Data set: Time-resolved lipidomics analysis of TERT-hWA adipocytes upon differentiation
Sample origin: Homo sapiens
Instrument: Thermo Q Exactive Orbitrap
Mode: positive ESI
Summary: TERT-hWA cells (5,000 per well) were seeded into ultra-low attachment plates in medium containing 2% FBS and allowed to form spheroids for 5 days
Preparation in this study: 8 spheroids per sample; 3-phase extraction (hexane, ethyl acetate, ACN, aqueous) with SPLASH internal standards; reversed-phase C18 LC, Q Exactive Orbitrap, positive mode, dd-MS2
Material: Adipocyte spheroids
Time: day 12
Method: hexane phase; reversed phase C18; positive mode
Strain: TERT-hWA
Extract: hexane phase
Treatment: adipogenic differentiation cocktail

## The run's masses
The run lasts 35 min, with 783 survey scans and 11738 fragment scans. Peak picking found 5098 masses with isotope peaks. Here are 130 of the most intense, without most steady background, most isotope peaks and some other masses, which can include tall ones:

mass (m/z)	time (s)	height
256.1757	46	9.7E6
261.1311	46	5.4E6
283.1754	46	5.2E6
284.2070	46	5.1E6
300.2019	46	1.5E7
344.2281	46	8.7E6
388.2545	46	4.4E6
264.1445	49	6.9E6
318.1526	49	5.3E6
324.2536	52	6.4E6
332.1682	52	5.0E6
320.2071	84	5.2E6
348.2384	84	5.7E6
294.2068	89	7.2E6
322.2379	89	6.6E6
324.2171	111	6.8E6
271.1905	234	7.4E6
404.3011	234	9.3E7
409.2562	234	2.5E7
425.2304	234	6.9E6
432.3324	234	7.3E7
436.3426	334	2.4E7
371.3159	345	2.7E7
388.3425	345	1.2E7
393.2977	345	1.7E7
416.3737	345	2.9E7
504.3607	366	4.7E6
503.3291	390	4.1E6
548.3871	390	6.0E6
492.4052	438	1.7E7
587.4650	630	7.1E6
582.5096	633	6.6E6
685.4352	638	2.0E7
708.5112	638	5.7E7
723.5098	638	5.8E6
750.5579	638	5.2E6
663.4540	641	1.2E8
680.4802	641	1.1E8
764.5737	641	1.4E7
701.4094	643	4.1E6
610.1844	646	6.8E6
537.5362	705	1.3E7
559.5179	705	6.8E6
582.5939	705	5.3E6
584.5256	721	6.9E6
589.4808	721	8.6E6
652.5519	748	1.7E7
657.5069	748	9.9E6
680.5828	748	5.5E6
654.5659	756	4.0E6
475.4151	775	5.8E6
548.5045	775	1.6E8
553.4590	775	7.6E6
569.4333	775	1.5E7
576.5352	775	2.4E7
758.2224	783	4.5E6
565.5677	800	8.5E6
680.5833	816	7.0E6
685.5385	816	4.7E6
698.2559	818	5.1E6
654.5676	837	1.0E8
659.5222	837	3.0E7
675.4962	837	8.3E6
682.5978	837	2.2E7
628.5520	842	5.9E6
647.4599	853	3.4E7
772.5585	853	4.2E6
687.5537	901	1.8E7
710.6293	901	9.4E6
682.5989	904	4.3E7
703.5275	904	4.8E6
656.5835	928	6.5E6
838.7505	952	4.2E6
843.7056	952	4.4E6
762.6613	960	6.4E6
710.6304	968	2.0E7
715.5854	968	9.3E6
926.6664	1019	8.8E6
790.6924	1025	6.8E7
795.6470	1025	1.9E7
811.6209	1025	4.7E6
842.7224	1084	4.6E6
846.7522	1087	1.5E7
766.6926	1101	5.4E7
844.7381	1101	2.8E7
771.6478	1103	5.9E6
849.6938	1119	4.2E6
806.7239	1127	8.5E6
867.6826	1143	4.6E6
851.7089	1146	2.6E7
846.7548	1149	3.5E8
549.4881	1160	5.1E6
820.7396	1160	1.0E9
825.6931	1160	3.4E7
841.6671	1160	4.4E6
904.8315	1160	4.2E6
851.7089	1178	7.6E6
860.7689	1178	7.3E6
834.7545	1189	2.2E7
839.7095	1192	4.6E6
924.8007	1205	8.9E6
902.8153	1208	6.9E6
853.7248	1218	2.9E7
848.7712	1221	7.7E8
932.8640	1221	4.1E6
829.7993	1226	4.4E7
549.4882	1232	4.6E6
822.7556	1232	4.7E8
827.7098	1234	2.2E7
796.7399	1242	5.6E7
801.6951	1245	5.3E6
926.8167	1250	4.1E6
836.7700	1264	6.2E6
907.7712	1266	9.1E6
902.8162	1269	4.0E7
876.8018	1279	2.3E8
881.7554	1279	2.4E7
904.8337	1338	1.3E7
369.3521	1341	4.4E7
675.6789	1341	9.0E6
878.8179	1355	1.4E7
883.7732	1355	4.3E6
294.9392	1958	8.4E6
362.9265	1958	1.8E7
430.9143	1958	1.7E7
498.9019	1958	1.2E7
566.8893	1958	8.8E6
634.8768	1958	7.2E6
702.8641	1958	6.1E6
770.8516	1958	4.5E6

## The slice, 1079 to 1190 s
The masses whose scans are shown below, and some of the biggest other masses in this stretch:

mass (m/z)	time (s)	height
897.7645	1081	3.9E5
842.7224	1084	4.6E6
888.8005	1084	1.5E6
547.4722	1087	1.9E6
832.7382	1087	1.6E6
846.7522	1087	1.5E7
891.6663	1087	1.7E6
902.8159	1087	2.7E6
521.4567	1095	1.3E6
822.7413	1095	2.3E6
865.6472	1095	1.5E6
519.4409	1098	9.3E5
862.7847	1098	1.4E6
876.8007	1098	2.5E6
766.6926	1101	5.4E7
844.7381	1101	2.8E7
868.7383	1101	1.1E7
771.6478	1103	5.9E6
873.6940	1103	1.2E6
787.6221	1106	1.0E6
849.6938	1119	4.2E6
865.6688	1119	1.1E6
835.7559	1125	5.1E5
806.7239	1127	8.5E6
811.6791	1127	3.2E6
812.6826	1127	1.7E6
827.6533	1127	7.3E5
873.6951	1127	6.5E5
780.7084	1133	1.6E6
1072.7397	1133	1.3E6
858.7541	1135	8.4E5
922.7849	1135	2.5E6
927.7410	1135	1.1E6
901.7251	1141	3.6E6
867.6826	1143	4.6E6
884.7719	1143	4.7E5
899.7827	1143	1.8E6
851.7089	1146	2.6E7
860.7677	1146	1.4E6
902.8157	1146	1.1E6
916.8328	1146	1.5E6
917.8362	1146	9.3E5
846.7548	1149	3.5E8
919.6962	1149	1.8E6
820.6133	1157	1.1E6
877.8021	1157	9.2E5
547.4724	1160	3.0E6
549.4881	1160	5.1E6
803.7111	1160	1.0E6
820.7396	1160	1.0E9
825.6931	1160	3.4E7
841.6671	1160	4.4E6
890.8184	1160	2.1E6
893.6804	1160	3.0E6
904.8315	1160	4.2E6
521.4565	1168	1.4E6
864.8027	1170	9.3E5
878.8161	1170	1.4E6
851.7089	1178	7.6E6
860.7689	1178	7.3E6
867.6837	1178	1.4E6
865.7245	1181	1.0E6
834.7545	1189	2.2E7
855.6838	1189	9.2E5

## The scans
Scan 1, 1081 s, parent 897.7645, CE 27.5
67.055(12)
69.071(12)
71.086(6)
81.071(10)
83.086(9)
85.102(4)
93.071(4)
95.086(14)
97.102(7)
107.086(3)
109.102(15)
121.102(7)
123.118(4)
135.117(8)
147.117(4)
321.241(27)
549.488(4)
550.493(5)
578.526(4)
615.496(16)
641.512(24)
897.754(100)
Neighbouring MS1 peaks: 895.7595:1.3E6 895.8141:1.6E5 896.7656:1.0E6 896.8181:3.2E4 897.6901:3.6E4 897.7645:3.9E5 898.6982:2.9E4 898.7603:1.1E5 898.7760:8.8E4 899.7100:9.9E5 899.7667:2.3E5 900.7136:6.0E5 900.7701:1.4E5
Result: By mass alone: 147.117 C11H15+, 135.117 C10H15+, 123.118 C9H15+, 121.102 C9H13+, 109.102 C8H13+, 107.086 C8H11+, 97.102 C7H13+, 95.086 C7H11+, 93.071 C7H9+, 85.102 C6H13+, 83.086 C6H11+, 81.071 C6H9+, 71.086 C5H11+, 69.071 C5H9+, 67.055 C5H7+.

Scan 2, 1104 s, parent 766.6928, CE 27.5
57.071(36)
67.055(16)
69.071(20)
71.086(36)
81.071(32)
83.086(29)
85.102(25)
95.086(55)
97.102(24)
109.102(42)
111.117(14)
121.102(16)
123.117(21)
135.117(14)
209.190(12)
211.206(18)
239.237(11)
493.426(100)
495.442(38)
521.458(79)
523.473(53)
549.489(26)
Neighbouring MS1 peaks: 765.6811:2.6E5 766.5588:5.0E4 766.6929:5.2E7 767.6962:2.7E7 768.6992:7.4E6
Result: Level 3: TG 44:1 | C47H88O6 | [M+NH4]+.
Assigned peaks: 57.071: C4H9+; 67.055: C5H7+; 69.071: C5H9+; 71.086: C5H11+; 81.071: C6H9+; 83.086: C6H11+; 85.102: C6H13+; 95.086: C7H11+; 97.102: C7H13+; 109.102: C8H13+; 111.117: C8H15+; 121.102: C9H13+; 123.117: C9H15+; 135.117: C10H15+; 209.190: C14H25O+; 211.206: C14H27O+; 239.237: C16H31O+; 493.426: C31H57O4+; 495.442: C31H59O4+; 521.458: C33H61O4+; 523.473: C33H63O4+; 549.489: C35H65O4+

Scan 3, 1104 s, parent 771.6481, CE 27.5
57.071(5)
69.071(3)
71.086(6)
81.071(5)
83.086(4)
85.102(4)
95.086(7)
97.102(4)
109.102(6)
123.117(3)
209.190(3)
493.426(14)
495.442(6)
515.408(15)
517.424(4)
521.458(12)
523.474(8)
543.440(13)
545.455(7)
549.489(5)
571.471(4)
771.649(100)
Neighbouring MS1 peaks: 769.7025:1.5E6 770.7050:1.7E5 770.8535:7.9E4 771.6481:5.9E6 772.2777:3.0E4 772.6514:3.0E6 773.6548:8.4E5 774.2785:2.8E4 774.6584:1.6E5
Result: Comes out with scan 2, and together they fit one molecule, C47H88O6, as [M+NH4]+ there and [M+Na]+ here. So this ion is probably C47H88NaO6+.
Assigned peaks: 57.071: C4H9+; 69.071: C5H9+; 71.086: C5H11+; 81.071: C6H9+; 83.086: C6H11+; 85.102: C6H13+; 95.086: C7H11+; 97.102: C7H13+; 109.102: C8H13+; 123.117: C9H15+; 209.190: C14H25O+; 515.408: C31H56NaO4+; 517.424: C31H58NaO4+; 543.440: C33H60NaO4+; 545.455: C33H62NaO4+; 571.471: C35H64NaO4+; 771.649: C47H88NaO6+ (precursor)

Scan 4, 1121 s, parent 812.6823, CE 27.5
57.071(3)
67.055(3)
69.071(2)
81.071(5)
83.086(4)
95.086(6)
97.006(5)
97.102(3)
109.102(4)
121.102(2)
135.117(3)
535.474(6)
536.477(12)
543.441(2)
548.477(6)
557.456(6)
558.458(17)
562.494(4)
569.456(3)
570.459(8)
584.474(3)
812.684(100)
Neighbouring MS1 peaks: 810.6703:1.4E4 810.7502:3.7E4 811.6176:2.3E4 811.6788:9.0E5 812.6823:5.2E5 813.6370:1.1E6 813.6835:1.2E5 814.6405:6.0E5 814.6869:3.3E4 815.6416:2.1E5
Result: Ion formula C50H92NaO6+; adduct and structure open. (p = 0.94) Likely class: Glycerolipids. The selected precursor is its M+1 isotope peak.

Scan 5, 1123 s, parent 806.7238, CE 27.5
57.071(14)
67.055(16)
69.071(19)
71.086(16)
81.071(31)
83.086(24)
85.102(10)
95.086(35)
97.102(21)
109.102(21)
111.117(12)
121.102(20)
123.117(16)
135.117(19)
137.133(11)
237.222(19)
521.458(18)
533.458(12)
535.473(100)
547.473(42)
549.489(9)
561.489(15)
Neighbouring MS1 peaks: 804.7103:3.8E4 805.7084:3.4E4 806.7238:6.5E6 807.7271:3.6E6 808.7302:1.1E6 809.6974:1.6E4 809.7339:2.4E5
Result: [M+NH4]+ of TG 47:2, C50H92O6 (rule-based lipid annotation). Only the total of carbons and double bonds is known.
Assigned peaks: 57.071: C4H9+; 67.055: C5H7+; 69.071: C5H9+; 71.086: C5H11+; 81.071: C6H9+; 83.086: C6H11+; 85.102: C6H13+; 95.086: C7H11+; 97.102: C7H13+; 109.102: C8H13+; 111.117: C8H15+; 121.102: C9H13+; 123.117: C9H15+; 135.117: C10H15+; 137.133: C10H17+; 237.222: C16H29O+; 521.458: C33H61O4+; 533.458: C34H61O4+; 535.473: C34H63O4+; 547.473: C35H63O4+; 549.489: C35H65O4+; 561.489: C36H65O4+

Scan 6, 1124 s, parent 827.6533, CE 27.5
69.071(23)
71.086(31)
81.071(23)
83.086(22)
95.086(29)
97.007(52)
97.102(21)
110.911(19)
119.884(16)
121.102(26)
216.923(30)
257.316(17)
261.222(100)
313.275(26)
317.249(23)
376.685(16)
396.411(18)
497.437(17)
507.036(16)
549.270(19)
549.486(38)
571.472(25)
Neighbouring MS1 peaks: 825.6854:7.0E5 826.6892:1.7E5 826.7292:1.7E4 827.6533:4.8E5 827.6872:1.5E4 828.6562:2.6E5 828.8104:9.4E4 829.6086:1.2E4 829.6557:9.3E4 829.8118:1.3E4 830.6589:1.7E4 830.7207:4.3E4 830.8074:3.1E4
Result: Elutes with scan 5, and the two masses fit one molecule, C50H92O6, as [M+NH4]+ there and [M+K]+ here. That would make the ion C50H92KO6+.
Assigned peaks: 69.071: C5H9+; 71.086: C5H11+; 81.071: C6H9+; 83.086: C6H11+; 95.086: C7H11+; 97.102: C7H13+; 121.102: C9H13+; 261.222: C18H29O+; 313.275: C19H37O3+; 317.249: C21H33O2+; 497.437: C34H57O2+

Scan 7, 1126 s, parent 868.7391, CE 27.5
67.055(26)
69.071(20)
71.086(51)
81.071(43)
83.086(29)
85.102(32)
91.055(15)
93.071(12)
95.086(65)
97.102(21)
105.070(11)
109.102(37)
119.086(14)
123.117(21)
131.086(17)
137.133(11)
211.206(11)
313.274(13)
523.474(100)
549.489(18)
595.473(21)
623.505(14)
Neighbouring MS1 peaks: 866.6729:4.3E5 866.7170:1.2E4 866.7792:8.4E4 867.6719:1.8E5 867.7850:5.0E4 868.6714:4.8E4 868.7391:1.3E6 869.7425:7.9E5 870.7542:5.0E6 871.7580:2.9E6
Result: Likely formula C55H94O6 ([M+NH4]+, ion C55H98NO6+). (p = 1.00).
Assigned peaks: 67.055: C5H7+; 69.071: C5H9+; 71.086: C5H11+; 81.071: C6H9+; 83.086: C6H11+; 85.102: C6H13+; 91.055: C7H7+; 93.071: C7H9+; 95.086: C7H11+; 97.102: C7H13+; 105.070: C8H9+; 109.102: C8H13+; 119.086: C9H11+; 123.117: C9H15+; 131.086: C10H11+; 137.133: C10H17+; 211.206: C14H27O+; 313.274: C19H37O3+; 523.474: C33H63O4+; 549.489: C35H65O4+; 595.473: C39H63O4+; 623.505: C41H67O4+

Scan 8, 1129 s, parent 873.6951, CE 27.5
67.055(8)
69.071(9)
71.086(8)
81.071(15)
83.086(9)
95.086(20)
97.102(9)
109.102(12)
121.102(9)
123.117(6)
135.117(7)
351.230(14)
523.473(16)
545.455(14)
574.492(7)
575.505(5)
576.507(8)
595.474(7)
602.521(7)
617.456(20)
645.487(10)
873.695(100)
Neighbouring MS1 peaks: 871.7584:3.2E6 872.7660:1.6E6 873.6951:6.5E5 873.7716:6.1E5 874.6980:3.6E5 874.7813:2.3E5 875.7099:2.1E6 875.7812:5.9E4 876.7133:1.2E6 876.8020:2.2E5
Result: Best ion formula, uncertain: C55H94NaO6+.
Assigned peaks: 67.055: C5H7+; 69.071: C5H9+; 71.086: C5H11+; 81.071: C6H9+; 83.086: C6H11+; 95.086: C7H11+; 97.102: C7H13+; 109.102: C8H13+; 121.102: C9H13+; 123.117: C9H15+; 135.117: C10H15+; 351.230: C22H32NaO2+; 545.455: C33H62NaO4+; 617.456: C39H62NaO4+; 645.487: C41H66NaO4+; 873.695: C55H94NaO6+ (precursor)

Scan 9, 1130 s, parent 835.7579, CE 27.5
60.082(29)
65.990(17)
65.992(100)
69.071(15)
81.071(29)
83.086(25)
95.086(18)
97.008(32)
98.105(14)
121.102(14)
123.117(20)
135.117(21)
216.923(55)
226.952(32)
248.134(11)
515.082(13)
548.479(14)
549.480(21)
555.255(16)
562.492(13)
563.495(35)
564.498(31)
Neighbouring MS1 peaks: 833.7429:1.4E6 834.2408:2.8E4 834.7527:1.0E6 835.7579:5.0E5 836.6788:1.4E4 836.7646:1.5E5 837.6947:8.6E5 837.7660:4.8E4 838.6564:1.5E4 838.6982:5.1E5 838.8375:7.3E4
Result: By mass alone: 135.117 C10H15+, 123.117 C9H15+, 121.102 C9H13+, 95.086 C7H11+, 83.086 C6H11+, 81.071 C6H9+, 69.071 C5H9+, 60.082 C3H10N+.

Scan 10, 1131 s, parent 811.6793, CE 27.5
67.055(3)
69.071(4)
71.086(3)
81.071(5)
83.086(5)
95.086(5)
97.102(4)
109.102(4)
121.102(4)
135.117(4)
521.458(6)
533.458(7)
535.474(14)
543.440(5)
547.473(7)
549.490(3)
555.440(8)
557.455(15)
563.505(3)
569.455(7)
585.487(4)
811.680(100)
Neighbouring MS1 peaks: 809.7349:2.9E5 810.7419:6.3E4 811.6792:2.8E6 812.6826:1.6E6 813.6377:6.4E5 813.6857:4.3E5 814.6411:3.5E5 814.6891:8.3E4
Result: Appears at about the same time as scan 5, and together they fit one molecule, C50H92O6, as [M+NH4]+ there and [M+Na]+ here. That would make the ion C50H92NaO6+.
Assigned peaks: 67.055: C5H7+; 69.071: C5H9+; 71.086: C5H11+; 81.071: C6H9+; 83.086: C6H11+; 95.086: C7H11+; 97.102: C7H13+; 109.102: C8H13+; 121.102: C9H13+; 135.117: C10H15+; 543.440: C33H60NaO4+; 555.440: C34H60NaO4+; 557.455: C34H62NaO4+; 569.455: C35H62NaO4+; 585.487: C36H66NaO4+; 811.680: C50H92NaO6+ (precursor)

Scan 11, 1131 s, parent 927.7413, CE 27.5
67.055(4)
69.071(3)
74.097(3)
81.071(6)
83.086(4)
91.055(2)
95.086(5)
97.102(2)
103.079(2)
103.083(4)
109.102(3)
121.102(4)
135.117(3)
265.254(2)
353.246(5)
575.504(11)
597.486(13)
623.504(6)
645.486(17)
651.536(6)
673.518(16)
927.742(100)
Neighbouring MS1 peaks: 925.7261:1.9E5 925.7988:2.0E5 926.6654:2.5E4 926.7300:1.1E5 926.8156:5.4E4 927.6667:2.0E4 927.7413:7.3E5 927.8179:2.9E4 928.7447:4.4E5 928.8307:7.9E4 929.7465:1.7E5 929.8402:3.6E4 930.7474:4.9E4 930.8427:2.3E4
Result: Likely formula C59H100O6 ([M+Na]+, ion C59H100NaO6+). (p = 0.95). Likely class: Glycerolipids.
Assigned peaks: 67.055: C5H7+; 69.071: C5H9+; 81.071: C6H9+; 83.086: C6H11+; 91.055: C7H7+; 95.086: C7H11+; 97.102: C7H13+; 109.102: C8H13+; 121.102: C9H13+; 135.117: C10H15+; 265.254: C18H33O+; 353.246: C22H34NaO2+; 597.486: C37H66NaO4+; 645.486: C41H66NaO4+; 673.518: C43H70NaO4+; 927.742: C59H100NaO6+ (precursor)

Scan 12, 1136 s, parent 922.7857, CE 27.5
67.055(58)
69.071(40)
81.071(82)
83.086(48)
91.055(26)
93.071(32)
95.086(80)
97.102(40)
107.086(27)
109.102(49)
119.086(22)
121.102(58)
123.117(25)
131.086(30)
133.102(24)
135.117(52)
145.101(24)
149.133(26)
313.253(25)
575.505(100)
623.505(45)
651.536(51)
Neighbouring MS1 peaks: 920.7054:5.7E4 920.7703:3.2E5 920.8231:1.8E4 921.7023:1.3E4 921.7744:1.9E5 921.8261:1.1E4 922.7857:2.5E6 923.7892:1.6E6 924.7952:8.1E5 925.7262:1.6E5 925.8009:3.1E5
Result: Elutes with scan 11, and the two masses fit one molecule, C59H100O6, as [M+Na]+ there and [M+NH4]+ here. Lipid: TG 56:7 (C59H100O6, [M+NH4]+). Only the total of carbons and double bonds is known.
Assigned peaks: 67.055: C5H7+; 69.071: C5H9+; 81.071: C6H9+; 83.086: C6H11+; 91.055: C7H7+; 93.071: C7H9+; 95.086: C7H11+; 97.102: C7H13+; 107.086: C8H11+; 109.102: C8H13+; 119.086: C9H11+; 121.102: C9H13+; 123.117: C9H15+; 131.086: C10H11+; 133.102: C10H13+; 135.117: C10H15+; 145.101: C11H13+; 149.133: C11H17+; 313.253: C22H33O+; 575.505: C37H67O4+; 623.505: C41H67O4+; 651.536: C43H71O4+

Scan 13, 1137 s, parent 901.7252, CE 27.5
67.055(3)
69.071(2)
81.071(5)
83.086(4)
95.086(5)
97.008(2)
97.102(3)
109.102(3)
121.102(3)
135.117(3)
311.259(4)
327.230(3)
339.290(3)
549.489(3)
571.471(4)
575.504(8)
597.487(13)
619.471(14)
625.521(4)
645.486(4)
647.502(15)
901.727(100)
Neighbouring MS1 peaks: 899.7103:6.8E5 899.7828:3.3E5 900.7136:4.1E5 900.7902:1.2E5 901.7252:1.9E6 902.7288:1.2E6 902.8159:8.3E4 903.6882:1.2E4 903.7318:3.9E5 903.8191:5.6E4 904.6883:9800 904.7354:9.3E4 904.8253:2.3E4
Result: Likely formula C57H98O6 ([M+Na]+, ion C57H98NaO6+). (p = 0.92). Likely class: Glycerolipids.
Assigned peaks: 67.055: C5H7+; 69.071: C5H9+; 81.071: C6H9+; 83.086: C6H11+; 95.086: C7H11+; 97.102: C7H13+; 109.102: C8H13+; 121.102: C9H13+; 135.117: C10H15+; 311.259: C19H35O3+; 327.230: C20H32NaO2+; 571.471: C35H64NaO4+; 597.487: C37H66NaO4+; 619.471: C39H64NaO4+; 645.486: C41H66NaO4+; 647.502: C41H68NaO4+; 901.727: C57H98NaO6+ (precursor)

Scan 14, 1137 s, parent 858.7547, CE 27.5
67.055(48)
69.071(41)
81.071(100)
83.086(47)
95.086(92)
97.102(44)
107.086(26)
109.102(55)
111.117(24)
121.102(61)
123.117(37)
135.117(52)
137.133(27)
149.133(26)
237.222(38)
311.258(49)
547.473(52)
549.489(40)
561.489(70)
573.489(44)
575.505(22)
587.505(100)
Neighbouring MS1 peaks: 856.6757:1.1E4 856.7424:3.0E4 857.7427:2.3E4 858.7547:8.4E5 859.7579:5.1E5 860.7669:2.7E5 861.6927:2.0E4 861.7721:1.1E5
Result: Lipid: TG 51:4 (C54H96O6, [M+NH4]+). Sum composition; the individual chains are not resolved.
Assigned peaks: 67.055: C5H7+; 69.071: C5H9+; 81.071: C6H9+; 83.086: C6H11+; 95.086: C7H11+; 97.102: C7H13+; 107.086: C8H11+; 109.102: C8H13+; 111.117: C8H15+; 121.102: C9H13+; 123.117: C9H15+; 135.117: C10H15+; 137.133: C10H17+; 149.133: C11H17+; 237.222: C16H29O+; 547.473: C35H63O4+; 549.489: C35H65O4+; 561.489: C36H65O4+; 573.489: C37H65O4+; 575.505: C37H67O4+; 587.505: C38H67O4+

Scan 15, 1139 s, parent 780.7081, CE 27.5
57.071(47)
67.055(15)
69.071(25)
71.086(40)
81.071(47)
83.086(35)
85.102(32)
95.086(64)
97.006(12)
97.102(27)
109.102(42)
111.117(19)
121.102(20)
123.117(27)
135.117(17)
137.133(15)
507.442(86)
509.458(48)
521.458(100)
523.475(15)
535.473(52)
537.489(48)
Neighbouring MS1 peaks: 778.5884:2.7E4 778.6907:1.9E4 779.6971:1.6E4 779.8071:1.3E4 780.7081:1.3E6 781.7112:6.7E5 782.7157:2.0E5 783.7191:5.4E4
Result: Lipid: TG 45:1 (C48H90O6, [M+NH4]+).
Assigned peaks: 57.071: C4H9+; 67.055: C5H7+; 69.071: C5H9+; 71.086: C5H11+; 81.071: C6H9+; 83.086: C6H11+; 85.102: C6H13+; 95.086: C7H11+; 97.102: C7H13+; 109.102: C8H13+; 111.117: C8H15+; 121.102: C9H13+; 123.117: C9H15+; 135.117: C10H15+; 137.133: C10H17+; 507.442: C32H59O4+; 509.458: C32H61O4+; 521.458: C33H61O4+; 523.475: C33H63O4+; 535.473: C34H63O4+; 537.489: C34H65O4+

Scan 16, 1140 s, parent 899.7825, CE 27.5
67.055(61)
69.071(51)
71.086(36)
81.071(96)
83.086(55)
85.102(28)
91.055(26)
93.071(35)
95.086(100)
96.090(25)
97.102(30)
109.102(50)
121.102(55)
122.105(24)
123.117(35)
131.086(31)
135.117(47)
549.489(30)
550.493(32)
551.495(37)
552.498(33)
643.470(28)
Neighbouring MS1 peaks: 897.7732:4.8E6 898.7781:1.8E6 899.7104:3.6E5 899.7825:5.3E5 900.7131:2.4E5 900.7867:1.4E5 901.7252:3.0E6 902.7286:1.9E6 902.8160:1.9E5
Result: Ion formula C56H103N2O6+; adduct and structure open. This ion alone may not settle the call. (p = 0.95).
Assigned peaks: 67.055: C5H7+; 69.071: C5H9+; 71.086: C5H11+; 81.071: C6H9+; 83.086: C6H11+; 85.102: C6H13+; 91.055: C7H7+; 93.071: C7H9+; 95.086: C7H11+; 97.102: C7H13+; 109.102: C8H13+; 121.102: C9H13+; 123.117: C9H15+; 131.086: C10H11+; 135.117: C10H15+; 549.489: C35H65O4+; 551.495: C37H63N2O+

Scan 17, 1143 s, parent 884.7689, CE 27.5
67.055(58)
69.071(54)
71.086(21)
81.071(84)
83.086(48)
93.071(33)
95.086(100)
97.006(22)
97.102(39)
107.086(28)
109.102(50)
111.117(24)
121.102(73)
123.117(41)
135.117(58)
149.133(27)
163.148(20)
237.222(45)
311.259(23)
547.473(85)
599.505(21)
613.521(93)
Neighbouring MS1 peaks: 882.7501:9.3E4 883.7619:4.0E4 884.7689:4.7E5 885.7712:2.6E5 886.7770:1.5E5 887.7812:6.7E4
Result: triacylglycerol; TG 53:5; C56H98O6; [M+NH4]+.
Assigned peaks: 67.055: C5H7+; 69.071: C5H9+; 71.086: C5H11+; 81.071: C6H9+; 83.086: C6H11+; 93.071: C7H9+; 95.086: C7H11+; 97.102: C7H13+; 107.086: C8H11+; 109.102: C8H13+; 111.117: C8H15+; 121.102: C9H13+; 123.117: C9H15+; 135.117: C10H15+; 149.133: C11H17+; 163.148: C12H19+; 237.222: C16H29O+; 311.259: C19H35O3+; 547.473: C35H63O4+; 599.505: C39H67O4+; 613.521: C40H69O4+

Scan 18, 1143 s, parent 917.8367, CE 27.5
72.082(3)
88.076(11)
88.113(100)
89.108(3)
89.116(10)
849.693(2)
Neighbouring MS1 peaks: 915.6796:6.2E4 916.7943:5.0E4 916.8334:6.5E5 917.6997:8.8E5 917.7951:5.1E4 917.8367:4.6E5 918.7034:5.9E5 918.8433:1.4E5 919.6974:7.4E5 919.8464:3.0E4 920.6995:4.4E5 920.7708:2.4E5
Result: By mass alone: 88.113 C5H14N+, 88.076 C4H10NO+. The spectrum may be mixed.

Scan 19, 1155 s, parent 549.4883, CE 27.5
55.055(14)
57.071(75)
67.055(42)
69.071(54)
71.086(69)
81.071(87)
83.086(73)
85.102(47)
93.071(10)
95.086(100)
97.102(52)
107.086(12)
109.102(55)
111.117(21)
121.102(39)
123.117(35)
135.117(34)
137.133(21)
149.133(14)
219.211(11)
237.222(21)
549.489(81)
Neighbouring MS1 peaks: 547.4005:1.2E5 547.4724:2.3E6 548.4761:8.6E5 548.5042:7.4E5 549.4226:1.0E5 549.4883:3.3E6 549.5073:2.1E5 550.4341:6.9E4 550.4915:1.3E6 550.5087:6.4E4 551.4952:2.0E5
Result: Ion formula C35H65O4+; adduct and structure open. (p = 1.00).
Assigned peaks: 55.055: C4H7+; 57.071: C4H9+; 67.055: C5H7+; 69.071: C5H9+; 71.086: C5H11+; 81.071: C6H9+; 83.086: C6H11+; 85.102: C6H13+; 93.071: C7H9+; 95.086: C7H11+; 97.102: C7H13+; 107.086: C8H11+; 109.102: C8H13+; 111.117: C8H15+; 121.102: C9H13+; 123.117: C9H15+; 135.117: C10H15+; 137.133: C10H17+; 149.133: C11H17+; 219.211: C16H27+; 237.222: C16H29O+; 549.489: C35H65O4+ (precursor)

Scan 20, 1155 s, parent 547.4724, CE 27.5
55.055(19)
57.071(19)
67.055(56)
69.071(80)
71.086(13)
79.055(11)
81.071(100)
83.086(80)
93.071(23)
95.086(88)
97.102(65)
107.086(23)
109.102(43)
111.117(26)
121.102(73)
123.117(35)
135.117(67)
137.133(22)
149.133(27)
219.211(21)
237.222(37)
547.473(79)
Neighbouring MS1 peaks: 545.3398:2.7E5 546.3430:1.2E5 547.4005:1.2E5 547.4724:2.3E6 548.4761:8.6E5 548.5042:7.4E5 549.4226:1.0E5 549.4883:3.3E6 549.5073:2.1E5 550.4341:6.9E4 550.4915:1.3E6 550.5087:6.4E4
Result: Ion formula C35H63O4+; adduct and structure open. (p = 0.99).
Assigned peaks: 55.055: C4H7+; 57.071: C4H9+; 67.055: C5H7+; 69.071: C5H9+; 71.086: C5H11+; 79.055: C6H7+; 81.071: C6H9+; 83.086: C6H11+; 93.071: C7H9+; 95.086: C7H11+; 97.102: C7H13+; 107.086: C8H11+; 109.102: C8H13+; 111.117: C8H15+; 121.102: C9H13+; 123.117: C9H15+; 135.117: C10H15+; 137.133: C10H17+; 149.133: C11H17+; 219.211: C16H27+; 237.222: C16H29O+; 547.473: C35H63O4+ (precursor)

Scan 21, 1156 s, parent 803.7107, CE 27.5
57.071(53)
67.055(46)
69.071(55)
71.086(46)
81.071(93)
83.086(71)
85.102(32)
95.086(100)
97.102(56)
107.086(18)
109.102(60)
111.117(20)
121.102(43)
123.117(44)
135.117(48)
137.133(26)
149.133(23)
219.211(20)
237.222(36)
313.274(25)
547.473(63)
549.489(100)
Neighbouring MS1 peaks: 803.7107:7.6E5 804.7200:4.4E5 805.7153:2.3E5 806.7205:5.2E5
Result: Likely formula C51H94O6 ([M+H]+, ion C51H95O6+). (p = 0.96). Likely class: Glycerolipids.
Assigned peaks: 57.071: C4H9+; 67.055: C5H7+; 69.071: C5H9+; 71.086: C5H11+; 81.071: C6H9+; 83.086: C6H11+; 85.102: C6H13+; 95.086: C7H11+; 97.102: C7H13+; 107.086: C8H11+; 109.102: C8H13+; 111.117: C8H15+; 121.102: C9H13+; 123.117: C9H15+; 135.117: C10H15+; 137.133: C10H17+; 149.133: C11H17+; 219.211: C16H27+; 237.222: C16H29O+; 313.274: C19H37O3+; 547.473: C35H63O4+; 549.489: C35H65O4+

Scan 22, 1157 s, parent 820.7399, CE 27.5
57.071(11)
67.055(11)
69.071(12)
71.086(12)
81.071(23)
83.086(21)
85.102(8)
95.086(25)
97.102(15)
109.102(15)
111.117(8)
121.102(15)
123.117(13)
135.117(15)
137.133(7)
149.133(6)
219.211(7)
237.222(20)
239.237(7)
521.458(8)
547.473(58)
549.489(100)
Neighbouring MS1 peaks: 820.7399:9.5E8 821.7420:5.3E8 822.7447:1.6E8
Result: Appears at about the same time as scan 21, and together they fit one molecule, C51H94O6, as [M+H]+ there and [M+NH4]+ here. Lipid: TG 48:2 (C51H94O6, [M+NH4]+).
Assigned peaks: 57.071: C4H9+; 67.055: C5H7+; 69.071: C5H9+; 71.086: C5H11+; 81.071: C6H9+; 83.086: C6H11+; 85.102: C6H13+; 95.086: C7H11+; 97.102: C7H13+; 109.102: C8H13+; 111.117: C8H15+; 121.102: C9H13+; 123.117: C9H15+; 135.117: C10H15+; 137.133: C10H17+; 149.133: C11H17+; 219.211: C16H27+; 237.222: C16H29O+; 239.237: C16H31O+; 521.458: C33H61O4+; 547.473: C35H63O4+; 549.489: C35H65O4+

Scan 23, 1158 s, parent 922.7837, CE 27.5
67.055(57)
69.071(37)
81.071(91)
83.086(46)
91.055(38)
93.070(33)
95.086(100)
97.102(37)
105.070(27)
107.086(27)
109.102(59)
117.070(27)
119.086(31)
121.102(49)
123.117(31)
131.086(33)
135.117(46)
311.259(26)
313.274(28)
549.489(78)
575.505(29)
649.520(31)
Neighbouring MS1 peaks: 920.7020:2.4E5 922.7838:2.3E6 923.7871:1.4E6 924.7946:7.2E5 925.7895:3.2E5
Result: This mass peaks at the same time as that of scan 11, and the two masses fit one molecule, C59H100O6, as [M+Na]+ there and [M+NH4]+ here. [M+NH4]+ of TG 56:7, C59H100O6 (rule-based lipid annotation).
Assigned peaks: 67.055: C5H7+; 69.071: C5H9+; 81.071: C6H9+; 83.086: C6H11+; 91.055: C7H7+; 93.070: C7H9+; 95.086: C7H11+; 97.102: C7H13+; 105.070: C8H9+; 107.086: C8H11+; 109.102: C8H13+; 117.070: C9H9+; 119.086: C9H11+; 121.102: C9H13+; 123.117: C9H15+; 131.086: C10H11+; 135.117: C10H15+; 311.259: C19H35O3+; 313.274: C19H37O3+; 549.489: C35H65O4+; 575.505: C37H67O4+; 649.520: C43H69O4+

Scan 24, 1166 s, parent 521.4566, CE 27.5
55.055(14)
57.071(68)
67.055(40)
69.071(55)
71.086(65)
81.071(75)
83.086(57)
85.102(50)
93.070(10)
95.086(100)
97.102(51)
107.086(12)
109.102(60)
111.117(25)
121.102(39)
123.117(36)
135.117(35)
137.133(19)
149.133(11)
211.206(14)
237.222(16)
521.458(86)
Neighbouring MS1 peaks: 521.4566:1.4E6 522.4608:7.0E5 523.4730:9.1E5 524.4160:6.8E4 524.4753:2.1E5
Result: Ion formula C33H61O4+; adduct and structure open. (p = 0.99).
Assigned peaks: 55.055: C4H7+; 57.071: C4H9+; 67.055: C5H7+; 69.071: C5H9+; 71.086: C5H11+; 81.071: C6H9+; 83.086: C6H11+; 85.102: C6H13+; 93.070: C7H9+; 95.086: C7H11+; 97.102: C7H13+; 107.086: C8H11+; 109.102: C8H13+; 111.117: C8H15+; 121.102: C9H13+; 123.117: C9H15+; 135.117: C10H15+; 137.133: C10H17+; 149.133: C11H17+; 211.206: C14H27O+; 237.222: C16H29O+; 521.458: C33H61O4+ (precursor)

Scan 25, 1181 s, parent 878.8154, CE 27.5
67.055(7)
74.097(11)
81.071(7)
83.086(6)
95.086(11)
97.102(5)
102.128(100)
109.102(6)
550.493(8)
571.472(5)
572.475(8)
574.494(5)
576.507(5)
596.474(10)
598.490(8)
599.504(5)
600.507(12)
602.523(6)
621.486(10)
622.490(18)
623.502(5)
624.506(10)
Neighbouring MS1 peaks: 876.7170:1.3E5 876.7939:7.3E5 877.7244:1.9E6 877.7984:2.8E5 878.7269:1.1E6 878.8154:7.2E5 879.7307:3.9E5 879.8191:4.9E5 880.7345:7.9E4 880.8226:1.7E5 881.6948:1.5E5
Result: Ion formula C55H108NO6+; adduct and structure open. (p = 0.93) Likely class: Glycerolipids. A better scan would help confirm this. The spectrum may be mixed.
Assigned peaks: 67.055: C5H7+; 81.071: C6H9+; 83.086: C6H11+; 95.086: C7H11+; 97.102: C7H13+; 109.102: C8H13+

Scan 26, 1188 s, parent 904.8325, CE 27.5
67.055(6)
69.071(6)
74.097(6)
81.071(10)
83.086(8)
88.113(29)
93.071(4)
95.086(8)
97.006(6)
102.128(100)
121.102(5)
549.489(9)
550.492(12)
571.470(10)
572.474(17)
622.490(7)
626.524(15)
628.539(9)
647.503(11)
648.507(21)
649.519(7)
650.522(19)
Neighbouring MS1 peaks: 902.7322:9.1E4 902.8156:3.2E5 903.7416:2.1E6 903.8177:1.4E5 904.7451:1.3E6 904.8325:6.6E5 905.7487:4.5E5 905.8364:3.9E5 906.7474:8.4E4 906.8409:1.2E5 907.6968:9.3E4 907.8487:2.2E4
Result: Ion formula C57H110NO6+; adduct and structure open. (p = 0.93).
Assigned peaks: 67.055: C5H7+; 69.071: C5H9+; 81.071: C6H9+; 83.086: C6H11+; 93.071: C7H9+; 95.086: C7H11+; 121.102: C9H13+; 549.489: C35H65O4+

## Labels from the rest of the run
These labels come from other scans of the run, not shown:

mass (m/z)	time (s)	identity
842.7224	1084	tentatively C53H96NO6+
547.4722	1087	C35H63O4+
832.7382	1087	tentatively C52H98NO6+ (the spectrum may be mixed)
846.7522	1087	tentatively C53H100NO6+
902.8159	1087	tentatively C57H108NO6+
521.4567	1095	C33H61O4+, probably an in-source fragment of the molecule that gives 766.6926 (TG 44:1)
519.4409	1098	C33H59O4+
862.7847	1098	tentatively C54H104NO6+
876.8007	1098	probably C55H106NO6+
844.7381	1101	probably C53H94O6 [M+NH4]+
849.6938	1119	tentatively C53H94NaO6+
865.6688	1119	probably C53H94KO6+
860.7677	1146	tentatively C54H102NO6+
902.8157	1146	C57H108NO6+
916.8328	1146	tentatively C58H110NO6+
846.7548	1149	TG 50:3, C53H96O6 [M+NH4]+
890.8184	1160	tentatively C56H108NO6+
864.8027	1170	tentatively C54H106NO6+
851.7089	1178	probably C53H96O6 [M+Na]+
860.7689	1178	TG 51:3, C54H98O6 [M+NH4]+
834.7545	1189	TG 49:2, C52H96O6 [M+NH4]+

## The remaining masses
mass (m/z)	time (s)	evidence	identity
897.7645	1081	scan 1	not assigned
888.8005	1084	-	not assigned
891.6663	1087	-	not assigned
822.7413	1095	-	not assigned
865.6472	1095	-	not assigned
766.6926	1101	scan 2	TG 44:1, C47H88O6 [M+NH4]+
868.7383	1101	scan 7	probably C55H94O6 [M+NH4]+
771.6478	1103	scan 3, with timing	probably [M+Na]+ of the molecule that gives 766.6926 (TG 44:1)
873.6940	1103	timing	probably [M+Na]+ of the molecule that gives 868.7383 (C55H94O6)
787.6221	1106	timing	probably [M+K]+ of the molecule that gives 766.6926 (TG 44:1)
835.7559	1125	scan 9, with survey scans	probably an isotope peak of 832.7389
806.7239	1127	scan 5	TG 47:2, C50H92O6 [M+NH4]+
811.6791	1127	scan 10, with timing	probably [M+Na]+ of the molecule that gives 806.7239 (TG 47:2)
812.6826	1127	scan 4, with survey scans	probably an isotope peak of 811.6791
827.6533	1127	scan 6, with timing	probably [M+K]+ of the molecule that gives 806.7239 (TG 47:2)
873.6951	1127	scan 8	tentatively C55H94NaO6+
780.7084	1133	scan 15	TG 45:1, C48H90O6 [M+NH4]+
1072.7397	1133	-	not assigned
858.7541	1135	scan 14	TG 51:4, C54H96O6 [M+NH4]+
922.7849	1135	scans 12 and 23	TG 56:7, C59H100O6 [M+NH4]+
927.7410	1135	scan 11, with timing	probably [M+Na]+ of the molecule that gives 922.7849 (TG 56:7)
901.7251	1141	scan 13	probably C57H98O6 [M+Na]+
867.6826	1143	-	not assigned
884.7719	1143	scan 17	TG 53:5, C56H98O6 [M+NH4]+
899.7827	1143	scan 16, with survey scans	probably an isotope peak of 896.7693, and not the ion that its scan alone suggests
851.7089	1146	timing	probably [M+Na]+ of the molecule that gives 846.7548 (TG 50:3)
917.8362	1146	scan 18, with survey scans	probably an isotope peak of 916.8328
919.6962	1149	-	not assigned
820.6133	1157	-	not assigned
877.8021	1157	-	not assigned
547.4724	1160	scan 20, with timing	C35H63O4+, probably an in-source fragment of the molecule that gives 820.7396 (TG 48:2)
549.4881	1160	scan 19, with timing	C35H65O4+, probably an in-source fragment of the molecule that gives 820.7396 (TG 48:2)
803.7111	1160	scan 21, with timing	probably [M+H]+ of the molecule that gives 820.7396 (TG 48:2)
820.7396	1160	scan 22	TG 48:2, C51H94O6 [M+NH4]+
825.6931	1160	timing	probably [M+Na]+ of the molecule that gives 820.7396 (TG 48:2)
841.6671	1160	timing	probably [M+K]+ of the molecule that gives 820.7396 (TG 48:2)
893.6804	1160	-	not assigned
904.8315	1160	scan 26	C57H110NO6+
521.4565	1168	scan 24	C33H61O4+
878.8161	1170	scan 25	probably C55H108NO6+ (the spectrum may be mixed)
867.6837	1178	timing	probably [M+K]+ of the molecule that gives 851.7089 (C53H96O6)
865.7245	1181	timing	probably [M+Na]+ of the molecule that gives 860.7689 (TG 51:3)
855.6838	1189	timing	probably [M+K]+ of the molecule that gives 834.7545 (TG 49:2)

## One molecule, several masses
- At 1101 s, 4 masses probably come from one molecule, TG 44:1 (C47H88O6): 766.6926 [M+NH4]+, 771.6478 [M+Na]+, 787.6221 [M+K]+ and 521.4567 fragment.
- At 1101 s, 2 masses probably come from one molecule, C55H94O6: 868.7383 [M+NH4]+ and 873.6940 [M+Na]+.
- At 1127 s, 3 masses probably come from one molecule, TG 47:2 (C50H92O6): 806.7239 [M+NH4]+, 811.6791 [M+Na]+ and 827.6533 [M+K]+.
- At 1135 s, 2 masses probably come from one molecule, TG 56:7 (C59H100O6): 922.7849 [M+NH4]+ and 927.7410 [M+Na]+.
- At 1149 s, 2 masses probably come from one molecule, TG 50:3 (C53H96O6): 846.7548 [M+NH4]+ and 851.7089 [M+Na]+.
- At 1160 s, 6 masses probably come from one molecule, TG 48:2 (C51H94O6): 820.7396 [M+NH4]+, 803.7111 [M+H]+, 825.6931 [M+Na]+, 841.6671 [M+K]+, 547.4724 fragment and 549.4881 fragment.
- At 1178 s, 2 masses probably come from one molecule, TG 51:3 (C54H98O6): 860.7689 [M+NH4]+ and 865.7245 [M+Na]+.
- At 1178 s, 2 masses probably come from one molecule, C53H96O6: 851.7089 [M+Na]+ and 867.6837 [M+K]+.
- At 1189 s, 2 masses probably come from one molecule, TG 49:2 (C52H96O6): 834.7545 [M+NH4]+ and 855.6838 [M+K]+.